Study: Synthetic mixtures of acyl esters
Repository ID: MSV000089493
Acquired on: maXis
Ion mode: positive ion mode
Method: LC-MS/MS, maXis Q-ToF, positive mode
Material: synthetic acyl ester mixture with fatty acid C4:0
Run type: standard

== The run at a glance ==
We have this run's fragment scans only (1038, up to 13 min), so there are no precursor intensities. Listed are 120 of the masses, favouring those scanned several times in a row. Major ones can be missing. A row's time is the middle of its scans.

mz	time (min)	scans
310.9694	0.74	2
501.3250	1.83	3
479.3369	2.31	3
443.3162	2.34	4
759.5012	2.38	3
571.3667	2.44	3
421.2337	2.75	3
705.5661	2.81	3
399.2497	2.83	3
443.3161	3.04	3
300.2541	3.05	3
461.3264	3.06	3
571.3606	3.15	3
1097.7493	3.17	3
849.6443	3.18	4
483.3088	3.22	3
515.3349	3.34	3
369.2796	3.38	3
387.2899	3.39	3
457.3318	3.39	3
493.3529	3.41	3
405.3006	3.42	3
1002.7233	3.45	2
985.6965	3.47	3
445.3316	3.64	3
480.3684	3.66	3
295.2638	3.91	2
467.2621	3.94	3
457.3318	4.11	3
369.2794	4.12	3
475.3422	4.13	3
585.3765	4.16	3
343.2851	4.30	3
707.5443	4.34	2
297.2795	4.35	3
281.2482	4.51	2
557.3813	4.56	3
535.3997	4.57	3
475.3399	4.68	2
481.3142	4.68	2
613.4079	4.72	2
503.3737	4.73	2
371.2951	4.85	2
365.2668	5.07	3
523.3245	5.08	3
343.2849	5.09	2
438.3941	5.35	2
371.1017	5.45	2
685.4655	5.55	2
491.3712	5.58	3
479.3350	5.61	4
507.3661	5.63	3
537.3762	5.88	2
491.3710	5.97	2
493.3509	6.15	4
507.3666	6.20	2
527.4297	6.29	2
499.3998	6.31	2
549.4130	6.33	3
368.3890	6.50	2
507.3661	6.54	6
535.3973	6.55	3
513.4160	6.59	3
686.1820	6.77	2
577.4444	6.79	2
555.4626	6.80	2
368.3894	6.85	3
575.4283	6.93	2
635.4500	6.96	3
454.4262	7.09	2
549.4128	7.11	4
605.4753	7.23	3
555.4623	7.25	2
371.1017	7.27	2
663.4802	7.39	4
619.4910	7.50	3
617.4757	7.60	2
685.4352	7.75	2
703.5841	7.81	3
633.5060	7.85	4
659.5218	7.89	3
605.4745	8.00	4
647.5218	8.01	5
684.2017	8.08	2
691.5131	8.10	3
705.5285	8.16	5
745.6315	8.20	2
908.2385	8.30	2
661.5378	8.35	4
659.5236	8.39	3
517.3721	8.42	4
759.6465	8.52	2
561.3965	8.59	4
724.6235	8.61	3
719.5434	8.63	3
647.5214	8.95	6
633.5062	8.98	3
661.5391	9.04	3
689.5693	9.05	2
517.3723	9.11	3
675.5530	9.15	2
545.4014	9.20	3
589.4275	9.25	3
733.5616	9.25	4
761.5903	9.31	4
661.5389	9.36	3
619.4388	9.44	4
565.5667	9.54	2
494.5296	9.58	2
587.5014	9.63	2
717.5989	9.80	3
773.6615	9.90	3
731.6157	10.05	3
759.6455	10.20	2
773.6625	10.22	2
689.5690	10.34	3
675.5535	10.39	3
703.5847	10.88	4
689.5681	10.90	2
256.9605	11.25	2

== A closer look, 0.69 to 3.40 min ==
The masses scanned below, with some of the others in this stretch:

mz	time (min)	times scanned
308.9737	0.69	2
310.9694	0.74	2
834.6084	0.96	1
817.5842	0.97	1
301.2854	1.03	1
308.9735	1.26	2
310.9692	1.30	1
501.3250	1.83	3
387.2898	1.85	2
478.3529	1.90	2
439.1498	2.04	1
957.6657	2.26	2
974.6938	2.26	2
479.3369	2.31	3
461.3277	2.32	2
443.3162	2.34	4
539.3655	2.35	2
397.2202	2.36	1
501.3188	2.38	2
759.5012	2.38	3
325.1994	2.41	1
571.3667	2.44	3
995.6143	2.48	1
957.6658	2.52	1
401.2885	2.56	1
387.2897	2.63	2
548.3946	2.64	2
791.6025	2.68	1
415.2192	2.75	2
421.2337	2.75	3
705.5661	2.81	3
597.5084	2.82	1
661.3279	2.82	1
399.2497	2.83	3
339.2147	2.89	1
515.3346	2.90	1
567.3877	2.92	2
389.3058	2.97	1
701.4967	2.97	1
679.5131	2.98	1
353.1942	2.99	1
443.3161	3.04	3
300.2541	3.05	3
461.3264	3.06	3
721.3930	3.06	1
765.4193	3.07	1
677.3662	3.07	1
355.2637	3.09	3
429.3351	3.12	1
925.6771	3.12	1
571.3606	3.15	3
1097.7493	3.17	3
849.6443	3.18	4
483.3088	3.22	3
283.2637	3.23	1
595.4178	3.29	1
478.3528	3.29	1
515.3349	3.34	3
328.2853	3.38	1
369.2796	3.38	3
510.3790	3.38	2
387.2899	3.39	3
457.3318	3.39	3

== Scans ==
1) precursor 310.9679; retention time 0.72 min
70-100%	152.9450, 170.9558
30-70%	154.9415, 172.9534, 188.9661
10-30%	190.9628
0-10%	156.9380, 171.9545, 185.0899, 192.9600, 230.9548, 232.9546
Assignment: Likely inorganic or metal-containing ion.

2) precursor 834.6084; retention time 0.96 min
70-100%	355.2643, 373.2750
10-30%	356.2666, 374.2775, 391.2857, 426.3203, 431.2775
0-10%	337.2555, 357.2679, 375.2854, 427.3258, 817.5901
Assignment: Assigned ions: 431.2775 C26H39O5+, 426.3203 C24H44NO5+. Composition C48H84NO10+; not identified further.

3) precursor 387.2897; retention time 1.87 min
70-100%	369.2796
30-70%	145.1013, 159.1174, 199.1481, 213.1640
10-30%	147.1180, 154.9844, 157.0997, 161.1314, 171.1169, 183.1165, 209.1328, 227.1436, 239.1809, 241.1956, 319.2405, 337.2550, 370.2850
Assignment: [M+H-2H2O]+ of C25H42O5: Cholic Acid, Methyl Ester, COC(=O)CCC(C)C1CCC2C3C(O)CC4CC(O)CCC4(C)C3CC(O)C12C, or an isomer much like it. Class: Steroids and steroid derivatives.
Chance of each structure for C25H42O5 [M+H-2H2O]+: 44% Cholic Acid, Methyl Ester, COC(=O)CCC(C)C1CCC2C3C(O)CC4CC(O)CCC4(C)C3CC(O)C12C | 56% none of these

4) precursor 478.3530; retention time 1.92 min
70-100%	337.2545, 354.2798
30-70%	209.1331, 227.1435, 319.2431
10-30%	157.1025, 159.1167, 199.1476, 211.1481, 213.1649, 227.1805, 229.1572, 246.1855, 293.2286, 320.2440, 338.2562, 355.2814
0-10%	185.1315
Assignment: C28H48NO5+; most likely C28H47NO5 as [M+H]+. No structure assigned.

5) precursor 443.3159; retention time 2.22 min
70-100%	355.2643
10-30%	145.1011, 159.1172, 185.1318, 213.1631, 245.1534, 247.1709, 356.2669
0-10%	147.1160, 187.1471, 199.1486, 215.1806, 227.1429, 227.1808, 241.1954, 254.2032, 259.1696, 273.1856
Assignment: Composition C28H43O4+; not identified further.

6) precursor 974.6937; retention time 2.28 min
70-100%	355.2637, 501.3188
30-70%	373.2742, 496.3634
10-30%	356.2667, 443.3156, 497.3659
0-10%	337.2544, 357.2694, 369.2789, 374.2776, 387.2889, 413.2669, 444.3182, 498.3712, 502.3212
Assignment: C56H96NO12+; most likely C28H46O6 as [2M+NH4]+. No structure assigned. Class: Steroids and steroid derivatives. Another ion of the same compound would help confirm this.

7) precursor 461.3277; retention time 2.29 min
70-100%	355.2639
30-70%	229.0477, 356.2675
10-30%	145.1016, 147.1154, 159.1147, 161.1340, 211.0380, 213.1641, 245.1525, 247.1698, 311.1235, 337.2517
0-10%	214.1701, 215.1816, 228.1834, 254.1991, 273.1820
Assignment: Elutes with scan 6, and the two masses fit one molecule, C28H46O6, as [2M+NH4]+ there and [M+H-H2O]+ here. Fragment formulas: 355.2639 C24H35O2+, 247.1698 C16H23O2+, 245.1525 C16H21O2+, 213.1641 C16H21+, 145.1016 C11H13+. Likely CC(CCC(=O)OCC=CCO)C1CCC2C3C(O)CC4CC(O)CCC4(C)C3CC(O)C12C or a close isomer (C28H46O6, [M+H-H2O]+). Class: Steroids and steroid derivatives.
Chance of each structure for C28H46O6 [M+H-H2O]+: 18% CC(CCC(=O)OCC=CCO)C1CCC2C3C(O)CC4CC(O)CCC4(C)C3CC(O)C12C | 82% none of these

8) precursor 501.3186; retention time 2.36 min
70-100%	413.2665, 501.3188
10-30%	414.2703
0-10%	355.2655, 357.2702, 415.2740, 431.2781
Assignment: C28H46NaO6+; most likely C28H46O6 as [M+Na]+. No structure assigned. Class: Steroids and steroid derivatives.
Chance of each structure for C28H46O6 [M+Na]+: 7% CCCC(=O)OC1CCC2(C)C(C1)CC(O)C1C2CC(O)C2(C)C(C(C)CCC(=O)O)CCC12 (in silico) | 6% CC(CCC(=O)OCC=CCO)C1CCC2C3C(O)CC4CC(O)CCC4(C)C3CC(O)C12C | 87% none of these

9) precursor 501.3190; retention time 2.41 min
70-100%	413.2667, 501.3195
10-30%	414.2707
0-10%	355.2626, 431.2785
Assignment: C28H46NaO6+; most likely C28H46O6 as [M+Na]+. No structure assigned. Class: Steroids and steroid derivatives.
Chance of each structure for C28H46O6 [M+Na]+: 7% CCCC(=O)OC1CCC2(C)C(C1)CC(O)C1C2CC(O)C2(C)C(C(C)CCC(=O)O)CCC12 (in silico) | 6% CC(CCC(=O)OCC=CCO)C1CCC2C3C(O)CC4CC(O)CCC4(C)C3CC(O)C12C | 87% none of these

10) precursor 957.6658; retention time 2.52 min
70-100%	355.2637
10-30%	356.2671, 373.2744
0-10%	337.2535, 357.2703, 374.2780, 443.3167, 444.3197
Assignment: C56H93O12+; most likely C28H46O6 as [2M+H]+. No structure assigned. Class: Steroids and steroid derivatives. Another ion of the same compound would help confirm this.

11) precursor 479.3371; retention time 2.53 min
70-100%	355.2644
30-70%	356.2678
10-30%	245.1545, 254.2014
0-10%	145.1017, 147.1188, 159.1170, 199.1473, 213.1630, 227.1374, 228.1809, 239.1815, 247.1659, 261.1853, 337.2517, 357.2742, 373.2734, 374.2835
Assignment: This mass peaks at the same time as that of scan 6, and together they fit one molecule, C28H46O6, as [2M+NH4]+ there and [M+H]+ here. That would make the ion C28H47O6+.

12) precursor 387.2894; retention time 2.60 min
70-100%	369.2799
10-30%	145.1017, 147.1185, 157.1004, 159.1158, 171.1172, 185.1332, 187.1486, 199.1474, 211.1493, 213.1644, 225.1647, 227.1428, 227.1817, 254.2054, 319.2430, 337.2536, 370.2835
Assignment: Fragment formulas: 213.1644 C16H21+, 145.1017 C11H13+. Composition C25H39O3+; not identified further.

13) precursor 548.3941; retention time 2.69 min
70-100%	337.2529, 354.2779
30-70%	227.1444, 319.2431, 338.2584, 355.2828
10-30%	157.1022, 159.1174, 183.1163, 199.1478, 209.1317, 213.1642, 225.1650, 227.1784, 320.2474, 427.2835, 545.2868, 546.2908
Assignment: Fragment formulas: 354.2779 C24H36NO+, 227.1784 C17H23+, 213.1642 C16H21+. Ion formula probably C32H54NO6+. Class: Steroids and steroid derivatives.

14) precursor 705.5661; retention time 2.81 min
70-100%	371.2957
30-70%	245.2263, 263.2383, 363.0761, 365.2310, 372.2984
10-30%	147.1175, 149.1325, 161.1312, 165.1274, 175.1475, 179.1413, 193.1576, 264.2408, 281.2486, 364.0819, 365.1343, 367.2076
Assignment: Small ions: 165.1274 C11H17O+, 149.1325 C11H17+. Formula: undetermined. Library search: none.

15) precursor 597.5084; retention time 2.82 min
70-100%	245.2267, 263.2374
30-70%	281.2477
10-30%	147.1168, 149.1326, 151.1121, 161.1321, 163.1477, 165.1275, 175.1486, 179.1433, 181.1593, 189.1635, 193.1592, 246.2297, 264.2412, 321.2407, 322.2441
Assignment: Level 3: related to *OC(CC=CCCCCCCCC(=O)O)CCCCCC with * = one 18:1 acyl chain, with +H2O2 (+34.0055 Da). Ion C36H69O6+, neutral C36H68O6. The link is tentative.

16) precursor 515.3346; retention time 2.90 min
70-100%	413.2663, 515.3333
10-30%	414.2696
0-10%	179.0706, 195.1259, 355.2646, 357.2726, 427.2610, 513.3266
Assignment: Ion formula probably C29H48NaO6+. Another ion of the same compound would help confirm this.

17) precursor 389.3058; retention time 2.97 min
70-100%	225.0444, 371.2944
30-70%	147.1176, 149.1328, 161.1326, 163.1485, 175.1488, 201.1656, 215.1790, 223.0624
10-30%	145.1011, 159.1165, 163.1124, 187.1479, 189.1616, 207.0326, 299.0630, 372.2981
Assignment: Losses from the precursor: H2O to 371.2944. Small ions: 163.1485 C12H19+, 161.1326 C12H17+, 159.1165 C12H15+, 149.1328 C11H17+, 145.1011 C11H13+. Formula: undetermined. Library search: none.

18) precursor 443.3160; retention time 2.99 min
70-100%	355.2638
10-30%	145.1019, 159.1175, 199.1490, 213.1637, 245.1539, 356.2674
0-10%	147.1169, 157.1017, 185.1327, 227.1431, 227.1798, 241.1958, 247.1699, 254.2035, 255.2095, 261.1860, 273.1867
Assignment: Peaks explained: 355.2638 C24H35O2+, 247.1699 C16H23O2+, 245.1539 C16H21O2+, 213.1637 C16H21+, 159.1175 C12H15+, 145.1019 C11H13+. Likely CC(CCC(=O)OCC=CCO)C1CCC2C3C(O)CC4CC(O)CCC4(C)C3CC(O)C12C or a close isomer (C28H46O6, [M+H-2H2O]+). Class: Steroids and steroid derivatives.
Chance of each structure for C28H46O6 [M+H-2H2O]+: 22% CC(CCC(=O)OCC=CCO)C1CCC2C3C(O)CC4CC(O)CCC4(C)C3CC(O)C12C | 5% CCCC(=O)OC1CCC2(C)C(C1)CC(O)C1C2CC(O)C2(C)C(C(C)CCC(=O)O)CCC12 (in silico) | 73% none of these

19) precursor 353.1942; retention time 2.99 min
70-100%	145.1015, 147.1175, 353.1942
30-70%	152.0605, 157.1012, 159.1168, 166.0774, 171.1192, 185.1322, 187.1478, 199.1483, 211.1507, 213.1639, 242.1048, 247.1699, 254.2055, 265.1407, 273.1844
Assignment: Small ions: 159.1168 C12H15+, 157.1012 C12H13+, 145.1015 C11H13+. Formula: undetermined. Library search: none.

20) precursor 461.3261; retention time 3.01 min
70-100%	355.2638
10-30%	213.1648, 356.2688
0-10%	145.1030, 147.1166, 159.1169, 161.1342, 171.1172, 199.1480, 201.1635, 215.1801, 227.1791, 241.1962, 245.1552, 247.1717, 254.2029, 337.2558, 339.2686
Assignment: Fragment formulas: 355.2638 C24H35O2+, 159.1169 C12H15+. Likely CC(CCC(=O)OCC=CCO)C1CCC2C3C(O)CC4CC(O)CCC4(C)C3CC(O)C12C or a close isomer (C28H46O6, [M+H-H2O]+). Class: Steroids and steroid derivatives.
Chance of each structure for C28H46O6 [M+H-H2O]+: 22% CC(CCC(=O)OCC=CCO)C1CCC2C3C(O)CC4CC(O)CCC4(C)C3CC(O)C12C | 78% none of these

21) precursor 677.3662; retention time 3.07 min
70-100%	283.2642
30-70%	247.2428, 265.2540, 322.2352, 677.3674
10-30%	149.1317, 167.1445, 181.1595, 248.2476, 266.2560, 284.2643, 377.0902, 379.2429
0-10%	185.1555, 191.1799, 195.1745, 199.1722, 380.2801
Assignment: Small ions: 149.1317 C11H17+. Formula: undetermined. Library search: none.

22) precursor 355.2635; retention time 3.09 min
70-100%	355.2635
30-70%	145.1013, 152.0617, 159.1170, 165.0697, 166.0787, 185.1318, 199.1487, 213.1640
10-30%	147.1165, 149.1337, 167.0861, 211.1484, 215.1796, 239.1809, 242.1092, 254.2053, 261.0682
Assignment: C24H35O2+; most likely C24H38O4 as [M+H-2H2O]+. No structure assigned.

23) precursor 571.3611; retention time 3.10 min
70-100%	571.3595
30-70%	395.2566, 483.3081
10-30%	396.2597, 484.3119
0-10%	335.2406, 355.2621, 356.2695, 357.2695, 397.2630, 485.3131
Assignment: C32H52NaO7+; most likely C32H52O7 as [M+Na]+. No structure assigned. Class: Steroids and steroid derivatives.
Chance of each structure for C32H52O7 [M+Na]+: 24% CCCC(=O)OC1CC2CC(O)CCC2(C)C2CC(OC(=O)CCC)C3(C)C(C(C)CCC(=O)O)CCC3C12 | 3% CCCC(=O)OC1CCC2(C)C(C1)CC(OC(=O)CCC)C1C2CC(O)C2(C)C(C(C)CCC(=O)O)CCC12 (in silico) | 73% none of these

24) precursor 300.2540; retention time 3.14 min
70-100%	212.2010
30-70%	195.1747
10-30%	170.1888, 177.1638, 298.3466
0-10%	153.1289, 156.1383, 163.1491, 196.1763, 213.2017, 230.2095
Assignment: Composition C17H34NO3+; not identified further.

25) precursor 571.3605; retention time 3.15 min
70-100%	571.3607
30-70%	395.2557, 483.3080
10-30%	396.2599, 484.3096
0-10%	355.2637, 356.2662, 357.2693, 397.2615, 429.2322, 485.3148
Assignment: C32H52NaO7+; most likely C32H52O7 as [M+Na]+. No structure assigned. Class: Steroids and steroid derivatives.
Chance of each structure for C32H52O7 [M+Na]+: 24% CCCC(=O)OC1CC2CC(O)CCC2(C)C2CC(OC(=O)CCC)C3(C)C(C(C)CCC(=O)O)CCC3C12 | 3% CCCC(=O)OC1CCC2(C)C(C1)CC(OC(=O)CCC)C1C2CC(O)C2(C)C(C(C)CCC(=O)O)CCC12 (in silico) | 73% none of these

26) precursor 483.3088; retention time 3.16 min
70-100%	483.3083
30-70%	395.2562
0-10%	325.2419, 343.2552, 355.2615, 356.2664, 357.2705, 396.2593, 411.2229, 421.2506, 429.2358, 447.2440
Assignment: C28H44NaO5+; most likely C28H44O5 as [M+Na]+. No structure assigned.

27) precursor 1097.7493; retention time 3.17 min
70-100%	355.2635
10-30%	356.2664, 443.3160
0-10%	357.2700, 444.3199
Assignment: C64H105O14+; most likely C32H52O7 as [2M+H]+. No structure assigned. Another ion of the same compound would help confirm this.

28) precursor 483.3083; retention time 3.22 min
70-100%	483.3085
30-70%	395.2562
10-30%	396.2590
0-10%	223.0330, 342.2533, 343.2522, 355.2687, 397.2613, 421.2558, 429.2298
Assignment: C28H44NaO5+; most likely C28H44O5 as [M+Na]+. No structure assigned.

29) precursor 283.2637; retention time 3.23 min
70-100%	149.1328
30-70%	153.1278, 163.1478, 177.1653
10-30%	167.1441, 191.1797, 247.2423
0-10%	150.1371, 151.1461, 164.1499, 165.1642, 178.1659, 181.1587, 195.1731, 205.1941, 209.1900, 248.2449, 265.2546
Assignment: Assigned ions: 247.2423 C18H31+, 209.1900 C14H25O+, 205.1941 C15H25+, 181.1587 C12H21O+, 153.1278 C10H17O+, 149.1328 C11H17+. Composition C18H35O2+; not identified further. Class: Fatty Acyls. May be an in-source fragment.

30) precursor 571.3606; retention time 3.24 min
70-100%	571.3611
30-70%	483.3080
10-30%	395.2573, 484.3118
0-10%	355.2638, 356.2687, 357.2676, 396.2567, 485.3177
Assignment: C32H52NaO7+; most likely C32H52O7 as [M+Na]+. No structure assigned. Class: Steroids and steroid derivatives.
Chance of each structure for C32H52O7 [M+Na]+: 24% CCCC(=O)OC1CC2CC(O)CCC2(C)C2CC(OC(=O)CCC)C3(C)C(C(C)CCC(=O)O)CCC3C12 | 3% CCCC(=O)OC1CCC2(C)C(C1)CC(OC(=O)CCC)C1C2CC(O)C2(C)C(C(C)CCC(=O)O)CCC12 (in silico) | 73% none of these

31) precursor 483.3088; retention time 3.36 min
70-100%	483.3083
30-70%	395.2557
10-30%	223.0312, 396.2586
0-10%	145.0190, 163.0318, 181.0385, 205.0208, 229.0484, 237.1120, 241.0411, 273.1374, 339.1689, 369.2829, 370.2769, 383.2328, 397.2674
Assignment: C28H44NaO5+; most likely C28H44O5 as [M+Na]+. No structure assigned. A better scan would help confirm this.

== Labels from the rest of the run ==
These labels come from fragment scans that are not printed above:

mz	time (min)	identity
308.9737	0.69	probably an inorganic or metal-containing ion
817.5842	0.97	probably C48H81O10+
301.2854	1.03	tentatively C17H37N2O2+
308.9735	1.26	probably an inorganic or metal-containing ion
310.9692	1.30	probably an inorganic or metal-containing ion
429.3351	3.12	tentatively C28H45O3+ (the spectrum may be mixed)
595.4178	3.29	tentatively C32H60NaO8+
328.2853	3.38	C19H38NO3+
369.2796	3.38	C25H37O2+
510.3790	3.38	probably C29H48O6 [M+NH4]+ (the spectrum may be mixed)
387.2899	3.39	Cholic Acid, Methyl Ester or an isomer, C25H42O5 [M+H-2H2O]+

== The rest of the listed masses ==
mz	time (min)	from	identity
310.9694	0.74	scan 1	probably an inorganic or metal-containing ion
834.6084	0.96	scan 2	probably C48H84NO10+
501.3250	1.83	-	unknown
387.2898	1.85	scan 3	Cholic Acid, Methyl Ester or an isomer, C25H42O5 [M+H-2H2O]+
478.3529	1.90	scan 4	probably C28H47NO5 [M+H]+
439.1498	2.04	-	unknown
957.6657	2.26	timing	probably [2M+H]+ of the molecule that gives 461.3277 (C28H46O6)
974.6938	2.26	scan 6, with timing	probably [2M+NH4]+ of the molecule that gives 461.3277 (C28H46O6)
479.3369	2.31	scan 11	probably C28H46O6 [M+H]+ (the spectrum may be mixed)
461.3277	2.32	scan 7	likely CC(CCC(=O)OCC=CCO)C1CCC2C3C(O)CC4CC(O)CCC4(C)C3CC(O)C12C or an isomer, C28H46O6 [M+H-H2O]+
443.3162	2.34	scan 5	probably C28H43O4+
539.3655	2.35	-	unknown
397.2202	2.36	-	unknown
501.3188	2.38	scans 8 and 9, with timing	probably [M+Na]+ of the molecule that gives 479.3369 (C28H46O6)
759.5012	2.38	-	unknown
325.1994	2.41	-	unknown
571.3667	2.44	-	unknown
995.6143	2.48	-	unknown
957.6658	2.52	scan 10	probably C28H46O6 [2M+H]+
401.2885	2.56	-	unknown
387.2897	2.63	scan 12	probably C25H39O3+
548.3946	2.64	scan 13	tentatively C32H54NO6+
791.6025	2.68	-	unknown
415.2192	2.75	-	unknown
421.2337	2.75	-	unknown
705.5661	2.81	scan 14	unknown
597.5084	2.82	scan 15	C36H69O6+
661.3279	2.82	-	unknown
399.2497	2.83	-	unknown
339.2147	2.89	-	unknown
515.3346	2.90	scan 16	tentatively C29H48NaO6+
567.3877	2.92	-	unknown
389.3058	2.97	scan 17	unknown
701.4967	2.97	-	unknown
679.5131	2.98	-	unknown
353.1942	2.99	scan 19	unknown
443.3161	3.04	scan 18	likely CC(CCC(=O)OCC=CCO)C1CCC2C3C(O)CC4CC(O)CCC4(C)C3CC(O)C12C or an isomer, C28H46O6 [M+H-2H2O]+
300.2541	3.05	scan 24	C17H34NO3+
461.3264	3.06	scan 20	likely CC(CCC(=O)OCC=CCO)C1CCC2C3C(O)CC4CC(O)CCC4(C)C3CC(O)C12C or an isomer, C28H46O6 [M+H-H2O]+
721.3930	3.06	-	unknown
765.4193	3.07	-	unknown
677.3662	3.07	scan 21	unknown
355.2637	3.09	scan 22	probably C24H38O4 [M+H-2H2O]+
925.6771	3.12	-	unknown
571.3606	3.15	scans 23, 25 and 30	probably C32H52O7 [M+Na]+
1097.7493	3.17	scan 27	probably C32H52O7 [2M+H]+
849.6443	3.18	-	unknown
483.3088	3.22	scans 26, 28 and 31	probably C28H44O5 [M+Na]+
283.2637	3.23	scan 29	C18H35O2+
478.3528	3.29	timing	probably [M+NH4]+ of the molecule that gives 483.3088 (C28H44O5)
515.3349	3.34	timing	probably [M+Na]+ of the molecule that gives 510.3790 (C29H48O6)
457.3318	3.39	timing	probably [M+H-2H2O]+ of the molecule that gives 510.3790 (C29H48O6)

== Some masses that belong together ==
- At 2.31 min, 2 masses probably come from one molecule, C28H46O6: 479.3369 [M+H]+ and 501.3188 [M+Na]+.
- At 2.32 min, 3 masses probably come from one molecule, likely CC(CCC(=O)OCC=CCO)C1CCC2C3C(O)CC4CC(O)CCC4(C)C3CC(O)C12C or an isomer (C28H46O6): 461.3277 [M+H-H2O]+, 957.6657 [2M+H]+ and 974.6938 [2M+NH4]+.
- At 3.22 min, 2 masses probably come from one molecule, C28H44O5: 483.3088 [M+Na]+ and 478.3528 [M+NH4]+.
- At 3.38 min, 3 masses probably come from one molecule, C29H48O6: 510.3790 [M+NH4]+, 515.3349 [M+Na]+ and 457.3318 [M+H-2H2O]+.